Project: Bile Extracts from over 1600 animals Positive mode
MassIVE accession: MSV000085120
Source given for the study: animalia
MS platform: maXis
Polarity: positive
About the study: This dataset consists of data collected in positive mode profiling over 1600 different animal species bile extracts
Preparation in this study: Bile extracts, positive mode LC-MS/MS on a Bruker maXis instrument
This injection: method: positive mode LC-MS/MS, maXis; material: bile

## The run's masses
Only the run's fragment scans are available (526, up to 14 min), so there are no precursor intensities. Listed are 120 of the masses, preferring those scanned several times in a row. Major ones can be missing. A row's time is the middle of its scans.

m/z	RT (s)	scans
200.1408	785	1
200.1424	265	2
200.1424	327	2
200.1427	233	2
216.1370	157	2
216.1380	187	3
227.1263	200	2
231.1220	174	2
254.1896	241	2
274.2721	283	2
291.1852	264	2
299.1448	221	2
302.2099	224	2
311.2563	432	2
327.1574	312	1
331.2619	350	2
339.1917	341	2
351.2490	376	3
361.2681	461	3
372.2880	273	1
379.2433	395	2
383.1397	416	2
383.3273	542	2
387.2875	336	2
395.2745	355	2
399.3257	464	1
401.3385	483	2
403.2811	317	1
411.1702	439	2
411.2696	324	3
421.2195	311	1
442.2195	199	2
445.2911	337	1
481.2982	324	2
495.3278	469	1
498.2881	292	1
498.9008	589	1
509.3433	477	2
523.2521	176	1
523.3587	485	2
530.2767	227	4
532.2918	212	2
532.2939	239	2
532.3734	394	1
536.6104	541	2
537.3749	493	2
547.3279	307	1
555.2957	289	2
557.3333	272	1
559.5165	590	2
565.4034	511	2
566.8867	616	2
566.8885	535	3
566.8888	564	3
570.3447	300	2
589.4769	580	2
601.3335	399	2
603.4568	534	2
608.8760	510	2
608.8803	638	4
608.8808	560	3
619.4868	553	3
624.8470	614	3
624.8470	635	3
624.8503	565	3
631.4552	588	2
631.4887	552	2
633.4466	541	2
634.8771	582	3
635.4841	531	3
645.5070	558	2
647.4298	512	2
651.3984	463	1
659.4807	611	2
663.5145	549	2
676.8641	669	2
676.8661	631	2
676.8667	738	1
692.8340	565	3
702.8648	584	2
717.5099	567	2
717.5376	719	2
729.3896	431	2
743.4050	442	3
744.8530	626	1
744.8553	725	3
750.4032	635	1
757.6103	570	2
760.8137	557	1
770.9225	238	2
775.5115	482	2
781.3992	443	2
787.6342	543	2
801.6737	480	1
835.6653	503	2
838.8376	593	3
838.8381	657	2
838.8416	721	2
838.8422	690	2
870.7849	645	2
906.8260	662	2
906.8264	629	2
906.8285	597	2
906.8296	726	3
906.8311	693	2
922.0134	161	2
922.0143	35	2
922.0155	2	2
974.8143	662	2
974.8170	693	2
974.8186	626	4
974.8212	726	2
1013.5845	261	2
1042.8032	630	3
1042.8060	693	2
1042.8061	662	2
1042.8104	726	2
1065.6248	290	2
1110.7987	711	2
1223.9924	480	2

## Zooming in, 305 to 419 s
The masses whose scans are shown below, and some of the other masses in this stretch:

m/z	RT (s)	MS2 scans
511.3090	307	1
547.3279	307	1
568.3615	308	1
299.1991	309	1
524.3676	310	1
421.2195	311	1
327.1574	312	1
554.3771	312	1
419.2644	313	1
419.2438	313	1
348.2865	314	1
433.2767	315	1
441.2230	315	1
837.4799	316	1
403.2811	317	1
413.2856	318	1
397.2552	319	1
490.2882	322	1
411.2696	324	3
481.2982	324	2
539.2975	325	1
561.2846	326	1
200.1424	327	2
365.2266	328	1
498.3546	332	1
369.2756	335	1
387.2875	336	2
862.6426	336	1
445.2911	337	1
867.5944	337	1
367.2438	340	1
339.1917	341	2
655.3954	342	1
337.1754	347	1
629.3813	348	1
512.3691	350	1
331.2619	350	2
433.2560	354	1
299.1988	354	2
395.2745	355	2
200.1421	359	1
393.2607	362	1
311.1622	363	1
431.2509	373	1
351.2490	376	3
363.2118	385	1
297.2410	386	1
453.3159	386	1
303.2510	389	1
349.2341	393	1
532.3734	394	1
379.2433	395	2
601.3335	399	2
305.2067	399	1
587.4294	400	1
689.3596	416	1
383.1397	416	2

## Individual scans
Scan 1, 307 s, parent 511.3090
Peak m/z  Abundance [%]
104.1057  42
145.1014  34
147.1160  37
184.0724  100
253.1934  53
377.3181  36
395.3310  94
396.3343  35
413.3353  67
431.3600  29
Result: Neutral losses: H3PO4 to 413.3353. Small ions: 145.1014 C11H13+, 104.1057 C5H14NO+. Commonly read as 104.1057 (choline), though other structures fit.

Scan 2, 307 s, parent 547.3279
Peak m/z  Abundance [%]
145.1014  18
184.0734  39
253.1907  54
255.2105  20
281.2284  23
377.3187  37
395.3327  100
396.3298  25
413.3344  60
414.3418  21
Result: Small ions: 145.1014 C11H13+.

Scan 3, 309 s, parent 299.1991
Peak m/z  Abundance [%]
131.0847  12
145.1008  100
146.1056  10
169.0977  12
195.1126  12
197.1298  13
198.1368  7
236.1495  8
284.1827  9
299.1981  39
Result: The ion is C20H27O2+. This scan alone may not settle the call. (p = 0.95).
Peak assignments:
  m/z 131.0847 C10H11+
  m/z 145.1008 C11H13+

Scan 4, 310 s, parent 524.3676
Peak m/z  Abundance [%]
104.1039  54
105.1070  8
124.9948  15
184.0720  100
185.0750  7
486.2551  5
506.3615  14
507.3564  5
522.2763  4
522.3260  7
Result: The ion is C26H55NO7P+. (p = 0.98). Class: Glycerophospholipids. This scan alone may not settle the call.
Peak assignments:
  m/z 184.0720 C5H15NO4P+
  m/z 506.3615 C26H53NO6P+ (loss of H2O)

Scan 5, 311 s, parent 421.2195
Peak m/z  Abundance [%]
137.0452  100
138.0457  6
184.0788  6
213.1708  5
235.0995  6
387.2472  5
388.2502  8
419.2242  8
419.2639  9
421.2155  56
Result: The ion is C21H34NaO7+. This scan alone may not settle the call. (p = 0.91).
Peak assignments:
  m/z 137.0452 C4H9O5+
  m/z 421.2155 C21H34NaO7+ (precursor)

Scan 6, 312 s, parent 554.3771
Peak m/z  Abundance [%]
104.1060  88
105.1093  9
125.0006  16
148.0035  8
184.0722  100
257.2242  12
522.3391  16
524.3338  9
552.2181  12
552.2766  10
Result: Ion formula probably C27H57NO8P+. This scan alone may not settle the call. (p = 0.78).
Peak assignments:
  m/z 104.1060 C5H14NO+
  m/z 125.0006 C2H6O4P+
  m/z 184.0722 C5H15NO4P+
  m/z 257.2242 C19H29+
  m/z 524.3338 C25H51NO8P+ (loss of C2H6)

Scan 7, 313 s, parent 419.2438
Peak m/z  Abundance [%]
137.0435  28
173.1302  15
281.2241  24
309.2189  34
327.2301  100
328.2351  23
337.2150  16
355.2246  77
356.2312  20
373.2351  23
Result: Tentatively CC(C)C1=CC23CCC4C(C)(C(=O)O)CCCC4(C)C2CC1C(C(=O)O)C3C(=O)O (C24H34O6, [M+H]+). (p = 0.55).
Peak assignments:
  m/z 137.0435 C4H9O5+
  m/z 281.2241 C21H29+
  m/z 309.2189 C22H29O+
  m/z 327.2301 C22H31O2+ (loss of C2H4O4)
  m/z 337.2150 C23H29O2+
  m/z 355.2246 C23H31O3+ (loss of CH2O2 + H2O)
  m/z 373.2351 C23H33O4+ (loss of CH2O2)
Candidates for C24H34O6 [M+H]+, with the chance of each:
  CC(C)C1=CC23CCC4C(C)(C(=O)O)CCCC4(C)C2CC1C(C(=O)O)C3C(=O)O (0.55)
  CC(C)C12C=C3C(CC4C(C)(C(=O)O)CCCC4(C)C3CC1)C(C(=O)O)C2C(=O)O (0.07)
  CC(C)C1=CC23CCC4C(C)(C(=O)O)CCCC4(C)C2CC1C(OC=O)C3OC=O (0.05)
  CC(C)C1=CC23CCC4C(C)(C(=O)O)CCCC4(C)C2CC1C(OC=O)C3C(=O)O (0.05)
  other (0.28)

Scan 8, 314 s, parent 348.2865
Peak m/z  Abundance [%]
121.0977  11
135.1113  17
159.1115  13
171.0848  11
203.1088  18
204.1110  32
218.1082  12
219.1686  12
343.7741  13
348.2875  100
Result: Ion formula probably C20H39NNaO2+. This ion alone may not settle the call.

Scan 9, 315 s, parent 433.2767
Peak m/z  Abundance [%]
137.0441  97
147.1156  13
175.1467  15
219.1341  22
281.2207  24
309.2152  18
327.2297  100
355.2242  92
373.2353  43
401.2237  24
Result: Unknown.

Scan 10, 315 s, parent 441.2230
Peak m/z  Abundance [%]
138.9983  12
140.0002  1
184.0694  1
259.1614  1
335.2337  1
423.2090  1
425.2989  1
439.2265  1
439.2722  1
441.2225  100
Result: Appears at about the same time as scan 7, and together they fit one molecule, C24H34O6, as [M+H]+ there and [M+Na]+ here. So this ion is probably C24H34NaO6+.

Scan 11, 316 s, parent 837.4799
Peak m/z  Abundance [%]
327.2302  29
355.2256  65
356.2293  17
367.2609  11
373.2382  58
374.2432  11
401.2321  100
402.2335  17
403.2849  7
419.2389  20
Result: Elutes with scan 7, and together they fit one molecule, C24H34O6, as [M+H]+ there and [2M+H]+ here. The ion is then C48H69O12+.
Peak assignments:
  m/z 327.2302 C22H31O2+
  m/z 355.2256 C23H31O3+
  m/z 367.2609 C25H35O2+
  m/z 373.2382 C23H33O4+
  m/z 401.2321 C24H33O5+
  m/z 403.2849 C25H39O4+

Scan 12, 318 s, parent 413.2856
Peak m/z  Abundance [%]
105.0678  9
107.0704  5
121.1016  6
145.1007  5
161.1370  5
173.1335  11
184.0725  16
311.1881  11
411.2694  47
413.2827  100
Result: Small ions: 121.1016 C9H13+, 107.0704 C4H11O3+.

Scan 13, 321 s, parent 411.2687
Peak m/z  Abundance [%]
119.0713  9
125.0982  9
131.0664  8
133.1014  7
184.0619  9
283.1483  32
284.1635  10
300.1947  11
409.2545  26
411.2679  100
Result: Ion formula probably C19H41NO6P+. The selected precursor is its M+1 isotope peak.

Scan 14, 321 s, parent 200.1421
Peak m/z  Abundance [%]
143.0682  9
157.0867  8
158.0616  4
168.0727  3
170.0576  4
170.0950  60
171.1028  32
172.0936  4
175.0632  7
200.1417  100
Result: Ion formula probably C14H18N+. (p = 0.53).
Peak assignments:
  m/z 170.0950 C12H12N+ (loss of C2H6)
  m/z 200.1417 C14H18N+ (precursor)
Candidates for C14H17N [M+H]+, with the chance of each:
  6-butan-2-yl-2-methylquinoline, CCC(C)c1ccc2nc(C)ccc2c1 (0.13)
  2-butan-2-yl-4-methylquinoline, CCC(C)c1cc(C)c2ccccc2n1 (0.07)
  other (0.80)

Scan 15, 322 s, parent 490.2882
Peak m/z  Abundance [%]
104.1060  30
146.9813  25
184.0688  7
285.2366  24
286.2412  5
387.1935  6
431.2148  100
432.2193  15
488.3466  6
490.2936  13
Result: A weak lead: LPC 14:0, C22H46NO7P, [M+Na]+. (p = 0.67).
Peak assignments:
  m/z 104.1060 C5H14NO+
  m/z 146.9813 C2H5NaO4P+
  m/z 431.2148 C19H37NaO7P+ (loss of C3H9N)
  m/z 490.2936 C22H46NNaO7P+ (precursor)

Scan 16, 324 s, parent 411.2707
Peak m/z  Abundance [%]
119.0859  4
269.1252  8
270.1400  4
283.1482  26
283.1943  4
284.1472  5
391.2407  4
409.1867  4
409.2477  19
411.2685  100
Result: Small ions: 119.0859 C9H11+.

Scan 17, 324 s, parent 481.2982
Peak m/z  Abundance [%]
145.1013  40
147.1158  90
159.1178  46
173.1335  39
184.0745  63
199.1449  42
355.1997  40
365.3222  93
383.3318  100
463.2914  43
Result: Neutral losses: H2O to 463.2914. Small ions: 145.1013 C11H13+. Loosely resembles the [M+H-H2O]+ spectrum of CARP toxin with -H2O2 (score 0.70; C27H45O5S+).

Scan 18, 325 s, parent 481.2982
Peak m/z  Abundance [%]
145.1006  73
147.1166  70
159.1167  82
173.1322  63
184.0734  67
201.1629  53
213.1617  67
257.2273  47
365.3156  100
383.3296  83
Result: Small ions: 159.1167 C12H15+, 147.1166 C11H15+.

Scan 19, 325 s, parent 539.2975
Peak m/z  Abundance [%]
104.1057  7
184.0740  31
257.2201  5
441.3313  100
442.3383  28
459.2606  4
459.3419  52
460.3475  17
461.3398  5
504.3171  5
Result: Neutral losses: SO3 to 459.3419. Small ions: 104.1057 C5H14NO+. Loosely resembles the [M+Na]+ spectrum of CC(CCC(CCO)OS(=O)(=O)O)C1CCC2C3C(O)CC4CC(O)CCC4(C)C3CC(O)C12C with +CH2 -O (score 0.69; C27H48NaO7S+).

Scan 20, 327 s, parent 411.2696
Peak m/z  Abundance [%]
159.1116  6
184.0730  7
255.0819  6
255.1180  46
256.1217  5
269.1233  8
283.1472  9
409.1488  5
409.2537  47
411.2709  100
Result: Ion formula probably C19H41NO6P+. The selected precursor is its M+1 isotope peak.

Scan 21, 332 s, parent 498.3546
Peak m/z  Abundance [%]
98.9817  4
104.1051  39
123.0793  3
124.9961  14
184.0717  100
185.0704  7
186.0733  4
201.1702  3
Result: [M+H]+ of C24H52NO7P; a weak lead is 1-O-(1-hydroxyhexadecyl)-glycero-3-phosphocholine, CCCCCCCCCCCCCCCC(O)OCC(O)COP(=O)([O-])OCC[N+](C)(C)C or something close to it. (p = 0.51). Class: Glycerophospholipids.
Peak assignments:
  m/z 184.0717 C5H15NO4P+

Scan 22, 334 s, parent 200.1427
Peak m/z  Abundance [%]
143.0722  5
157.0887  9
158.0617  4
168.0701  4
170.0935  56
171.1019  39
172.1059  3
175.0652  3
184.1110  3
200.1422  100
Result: Ion formula probably C14H18N+. This scan alone may not settle the call.

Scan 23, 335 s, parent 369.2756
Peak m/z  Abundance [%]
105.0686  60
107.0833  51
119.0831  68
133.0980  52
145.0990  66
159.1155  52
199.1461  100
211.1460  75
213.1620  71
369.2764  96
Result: C25H37O2+; most likely C25H40O4 as [M+H-2H2O]+. No structure assigned. (p = 0.79). Class: Steroids and steroid derivatives.
Peak assignments:
  m/z 105.0686 C8H9+
  m/z 159.1155 C12H15+
  m/z 199.1461 C15H19+
  m/z 211.1460 C16H19+
  m/z 213.1620 C16H21+
  m/z 369.2764 C25H37O2+ (precursor)

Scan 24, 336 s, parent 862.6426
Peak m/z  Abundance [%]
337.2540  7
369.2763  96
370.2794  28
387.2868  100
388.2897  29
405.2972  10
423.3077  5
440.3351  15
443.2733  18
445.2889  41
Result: Ion formula probably C50H88NO10+. This ion alone may not settle the call. (p = 0.90).
Peak assignments:
  m/z 337.2540 C24H33O+
  m/z 369.2763 C25H37O2+
  m/z 387.2868 C25H39O3+
  m/z 405.2972 C25H41O4+
  m/z 440.3351 C25H46NO5+
  m/z 443.2733 C34H35+
  m/z 445.2889 C34H37+

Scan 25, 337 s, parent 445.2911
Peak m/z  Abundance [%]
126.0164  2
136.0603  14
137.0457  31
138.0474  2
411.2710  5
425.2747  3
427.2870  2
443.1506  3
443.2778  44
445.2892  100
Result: Ion formula probably C25H42NaO5+. This scan alone may not settle the call.

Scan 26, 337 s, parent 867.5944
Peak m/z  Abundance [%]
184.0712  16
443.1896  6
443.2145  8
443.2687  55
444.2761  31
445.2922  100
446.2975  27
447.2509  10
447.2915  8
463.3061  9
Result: Ion formula probably C50H84NaO10+. (p = 0.80)

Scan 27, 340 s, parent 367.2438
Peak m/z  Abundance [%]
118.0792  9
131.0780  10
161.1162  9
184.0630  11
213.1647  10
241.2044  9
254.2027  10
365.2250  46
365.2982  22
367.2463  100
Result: Ion formula probably C21H35O5+. This ion alone may not settle the call.

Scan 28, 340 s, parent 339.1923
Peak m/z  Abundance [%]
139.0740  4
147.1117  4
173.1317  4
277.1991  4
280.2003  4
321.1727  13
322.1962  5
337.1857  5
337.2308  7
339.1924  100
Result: Ion formula probably C20H28NaO3+. This scan alone may not settle the call.

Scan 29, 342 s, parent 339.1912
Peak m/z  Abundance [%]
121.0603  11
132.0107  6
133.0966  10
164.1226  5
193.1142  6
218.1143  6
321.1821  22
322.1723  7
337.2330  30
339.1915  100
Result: Ion formula probably C20H28NaO3+. This scan alone may not settle the call.

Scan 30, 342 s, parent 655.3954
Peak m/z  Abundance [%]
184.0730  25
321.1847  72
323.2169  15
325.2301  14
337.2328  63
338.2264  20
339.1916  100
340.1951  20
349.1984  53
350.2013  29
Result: Ion formula probably C40H56NaO6+. This scan alone may not settle the call. (p = 0.74).
Peak assignments:
  m/z 323.2169 C17H32NaO4+
  m/z 337.2328 C18H34NaO4+

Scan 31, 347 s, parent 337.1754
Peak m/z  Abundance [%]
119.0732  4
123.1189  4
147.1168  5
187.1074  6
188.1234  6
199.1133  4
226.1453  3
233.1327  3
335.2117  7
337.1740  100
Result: The ion is C20H26NaO3+. This ion alone may not settle the call.

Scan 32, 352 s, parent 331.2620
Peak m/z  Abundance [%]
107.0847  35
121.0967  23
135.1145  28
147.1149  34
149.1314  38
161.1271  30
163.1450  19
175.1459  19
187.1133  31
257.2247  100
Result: The ion is C22H35O2+. This scan alone may not settle the call.

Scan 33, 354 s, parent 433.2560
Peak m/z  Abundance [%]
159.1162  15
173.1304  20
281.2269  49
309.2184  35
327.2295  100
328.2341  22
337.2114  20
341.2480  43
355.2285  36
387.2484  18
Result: C25H37O6+; most likely C25H36O6 as [M+H]+. No structure assigned. (p = 0.77).
Peak assignments:
  m/z 159.1162 C12H15+
  m/z 281.2269 C21H29+
  m/z 309.2184 C22H29O+
  m/z 327.2295 C22H31O2+
  m/z 341.2480 C23H33O2+ (loss of C2H4O4)
  m/z 355.2285 C23H31O3+ (loss of C2H6O3)

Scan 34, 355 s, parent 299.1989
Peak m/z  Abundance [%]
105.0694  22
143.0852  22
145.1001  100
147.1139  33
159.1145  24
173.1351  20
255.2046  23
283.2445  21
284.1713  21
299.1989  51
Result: Ion formula probably C20H27O2+. (p = 0.89).
Peak assignments:
  m/z 105.0694 C8H9+
  m/z 143.0852 C11H11+
  m/z 145.1001 C11H13+
  m/z 299.1989 C20H27O2+ (precursor)

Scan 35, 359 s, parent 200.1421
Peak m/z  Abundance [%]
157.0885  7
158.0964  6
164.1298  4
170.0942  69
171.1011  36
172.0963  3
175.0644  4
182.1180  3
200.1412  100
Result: Ion formula probably C14H18N+. The call may need more than this one scan. Some main peaks are unassigned, so the spectrum may be mixed.

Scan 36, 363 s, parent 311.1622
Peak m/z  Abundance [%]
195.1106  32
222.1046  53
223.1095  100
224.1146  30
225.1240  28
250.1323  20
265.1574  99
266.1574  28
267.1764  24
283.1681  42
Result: The ion is C20H23O3+. This scan alone may not settle the call. (p = 0.97).
Peak assignments:
  m/z 223.1095 C16H15O+ (loss of C4H8O2)
  m/z 265.1574 C19H21O+ (loss of CH2O2)
  m/z 267.1764 C19H23O+ (loss of CO2)
  m/z 283.1681 C19H23O2+ (loss of CO)

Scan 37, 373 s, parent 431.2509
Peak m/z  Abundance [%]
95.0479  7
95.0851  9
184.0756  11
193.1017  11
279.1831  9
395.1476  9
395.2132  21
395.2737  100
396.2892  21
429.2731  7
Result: Ion formula probably C27H36NaO3+. This ion alone may not settle the call. Some main peaks are unassigned, so the spectrum may be mixed.

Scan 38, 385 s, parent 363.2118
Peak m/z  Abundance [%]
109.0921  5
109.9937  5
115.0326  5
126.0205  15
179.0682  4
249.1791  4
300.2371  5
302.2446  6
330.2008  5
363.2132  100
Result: The ion is C19H32NaO5+. This ion alone may not settle the call.

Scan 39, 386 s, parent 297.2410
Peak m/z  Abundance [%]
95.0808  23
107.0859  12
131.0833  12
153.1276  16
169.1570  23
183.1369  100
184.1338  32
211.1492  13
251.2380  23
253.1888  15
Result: Ion formula probably C18H33O3+. (p = 0.84).
Peak assignments:
  m/z 107.0859 C8H11+
  m/z 153.1276 C10H17O+
  m/z 169.1570 C11H21O+
  m/z 183.1369 C11H19O2+
  m/z 251.2380 C17H31O+ (loss of CH2O2)

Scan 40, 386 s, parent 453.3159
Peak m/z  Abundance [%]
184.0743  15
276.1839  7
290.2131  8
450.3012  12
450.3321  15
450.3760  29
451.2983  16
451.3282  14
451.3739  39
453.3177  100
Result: Ion formula probably C22H47NO6P+. The selected precursor is its M+1 isotope peak.

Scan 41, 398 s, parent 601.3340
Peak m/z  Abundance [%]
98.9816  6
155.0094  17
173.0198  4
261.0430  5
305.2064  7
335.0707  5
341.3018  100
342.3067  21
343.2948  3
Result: Likely the lipid LPI 18:0 (C27H53O12P, [M+H]+). (p = 0.75).
Peak assignments:
  m/z 155.0094 C3H8O5P+
  m/z 335.0707 C9H20O11P+
  m/z 341.3018 C21H41O3+

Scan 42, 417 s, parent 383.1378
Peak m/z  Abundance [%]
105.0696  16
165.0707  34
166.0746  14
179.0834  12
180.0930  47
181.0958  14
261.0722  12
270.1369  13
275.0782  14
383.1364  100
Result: Ion formula probably C22H24O4P+. (p = 0.52).
Peak assignments:
  m/z 105.0696 C8H9+
  m/z 165.0707 C13H9+
  m/z 179.0834 C7H16O3P+
  m/z 383.1364 C22H24O4P+ (precursor)
Candidates for C22H23O4P [M+H]+, with the chance of each:
  bis(2,4-dimethylphenyl) phenyl phosphate, Cc1ccc(OP(=O)(Oc2ccccc2)Oc2ccc(C)cc2C)c(C)c1 (0.23)
  bis(2,3-dimethylphenyl) phenyl phosphate, Cc1cccc(OP(=O)(Oc2ccccc2)Oc2cccc(C)c2C)c1C (0.07)
  bis(2,5-dimethylphenyl) phenyl phosphate, Cc1ccc(C)c(OP(=O)(Oc2ccccc2)Oc2cc(C)ccc2C)c1 (0.03)
  bis(3,5-dimethylphenyl) phenyl phosphate, Cc1cc(C)cc(OP(=O)(Oc2ccccc2)Oc2cc(C)cc(C)c2)c1 (0.03)
  other (0.64)

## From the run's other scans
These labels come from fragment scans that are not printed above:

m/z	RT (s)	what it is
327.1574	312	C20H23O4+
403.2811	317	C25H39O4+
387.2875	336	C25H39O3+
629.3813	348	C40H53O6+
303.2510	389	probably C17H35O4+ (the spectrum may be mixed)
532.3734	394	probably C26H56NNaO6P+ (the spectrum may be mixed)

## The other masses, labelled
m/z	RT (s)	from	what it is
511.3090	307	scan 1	not assigned
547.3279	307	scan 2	not assigned
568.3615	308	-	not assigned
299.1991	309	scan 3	probably C20H27O2+
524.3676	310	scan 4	probably C26H55NO7P+
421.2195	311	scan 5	probably C21H34NaO7+
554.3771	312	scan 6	tentatively C27H57NO8P+
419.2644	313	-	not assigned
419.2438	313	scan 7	tentatively CC(C)C1=CC23CCC4C(C)(C(=O)O)CCCC4(C)C2CC1C(C(=O)O)C3C(=O)O, C24H34O6 [M+H]+
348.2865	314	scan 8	tentatively C20H39NNaO2+
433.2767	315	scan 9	not assigned
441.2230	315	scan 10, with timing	probably [M+Na]+ of the molecule that gives 419.2438 (C24H34O6)
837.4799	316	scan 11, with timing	probably [2M+H]+ of the molecule that gives 419.2438 (C24H34O6)
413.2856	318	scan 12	not assigned
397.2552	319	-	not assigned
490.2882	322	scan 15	tentatively LPC 14:0, C22H46NO7P [M+Na]+
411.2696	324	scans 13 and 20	perhaps an isotope peak of C19H41NO6P+
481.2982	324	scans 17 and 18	not assigned
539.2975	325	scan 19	not assigned
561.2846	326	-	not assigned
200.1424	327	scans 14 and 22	tentatively C14H18N+
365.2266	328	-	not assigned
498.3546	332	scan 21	tentatively 1-O-(1-hydroxyhexadecyl)-glycero-3-phosphocholine or an isomer, C24H52NO7P [M+H]+
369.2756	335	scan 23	probably C25H40O4 [M+H-2H2O]+
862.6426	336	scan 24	tentatively C50H88NO10+
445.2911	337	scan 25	tentatively C25H42NaO5+
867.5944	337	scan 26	tentatively C50H84NaO10+
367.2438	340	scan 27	tentatively C21H35O5+
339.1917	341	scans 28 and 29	tentatively C20H28NaO3+
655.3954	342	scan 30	tentatively C40H56NaO6+
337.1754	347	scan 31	probably C20H26NaO3+
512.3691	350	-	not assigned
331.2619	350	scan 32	probably C22H35O2+
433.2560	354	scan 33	probably C25H36O6 [M+H]+
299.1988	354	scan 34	tentatively C20H27O2+
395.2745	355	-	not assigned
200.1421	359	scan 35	tentatively C14H18N+ (the spectrum may be mixed)
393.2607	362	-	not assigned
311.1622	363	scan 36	probably C20H23O3+
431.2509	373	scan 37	tentatively C27H36NaO3+ (the spectrum may be mixed)
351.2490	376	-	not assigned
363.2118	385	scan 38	probably C19H32NaO5+
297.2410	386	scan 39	tentatively C18H33O3+
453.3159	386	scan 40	perhaps an isotope peak of C22H47NO6P+
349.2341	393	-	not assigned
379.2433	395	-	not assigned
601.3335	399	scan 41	likely LPI 18:0, C27H53O12P [M+H]+
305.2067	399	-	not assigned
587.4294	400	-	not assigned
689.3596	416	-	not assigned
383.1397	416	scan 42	tentatively C22H24O4P+

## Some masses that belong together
- At 313 s, 3 masses probably come from one molecule, tentatively CC(C)C1=CC23CCC4C(C)(C(=O)O)CCCC4(C)C2CC1C(C(=O)O)C3C(=O)O (C24H34O6): 419.2438 [M+H]+, 441.2230 [M+Na]+ and 837.4799 [2M+H]+.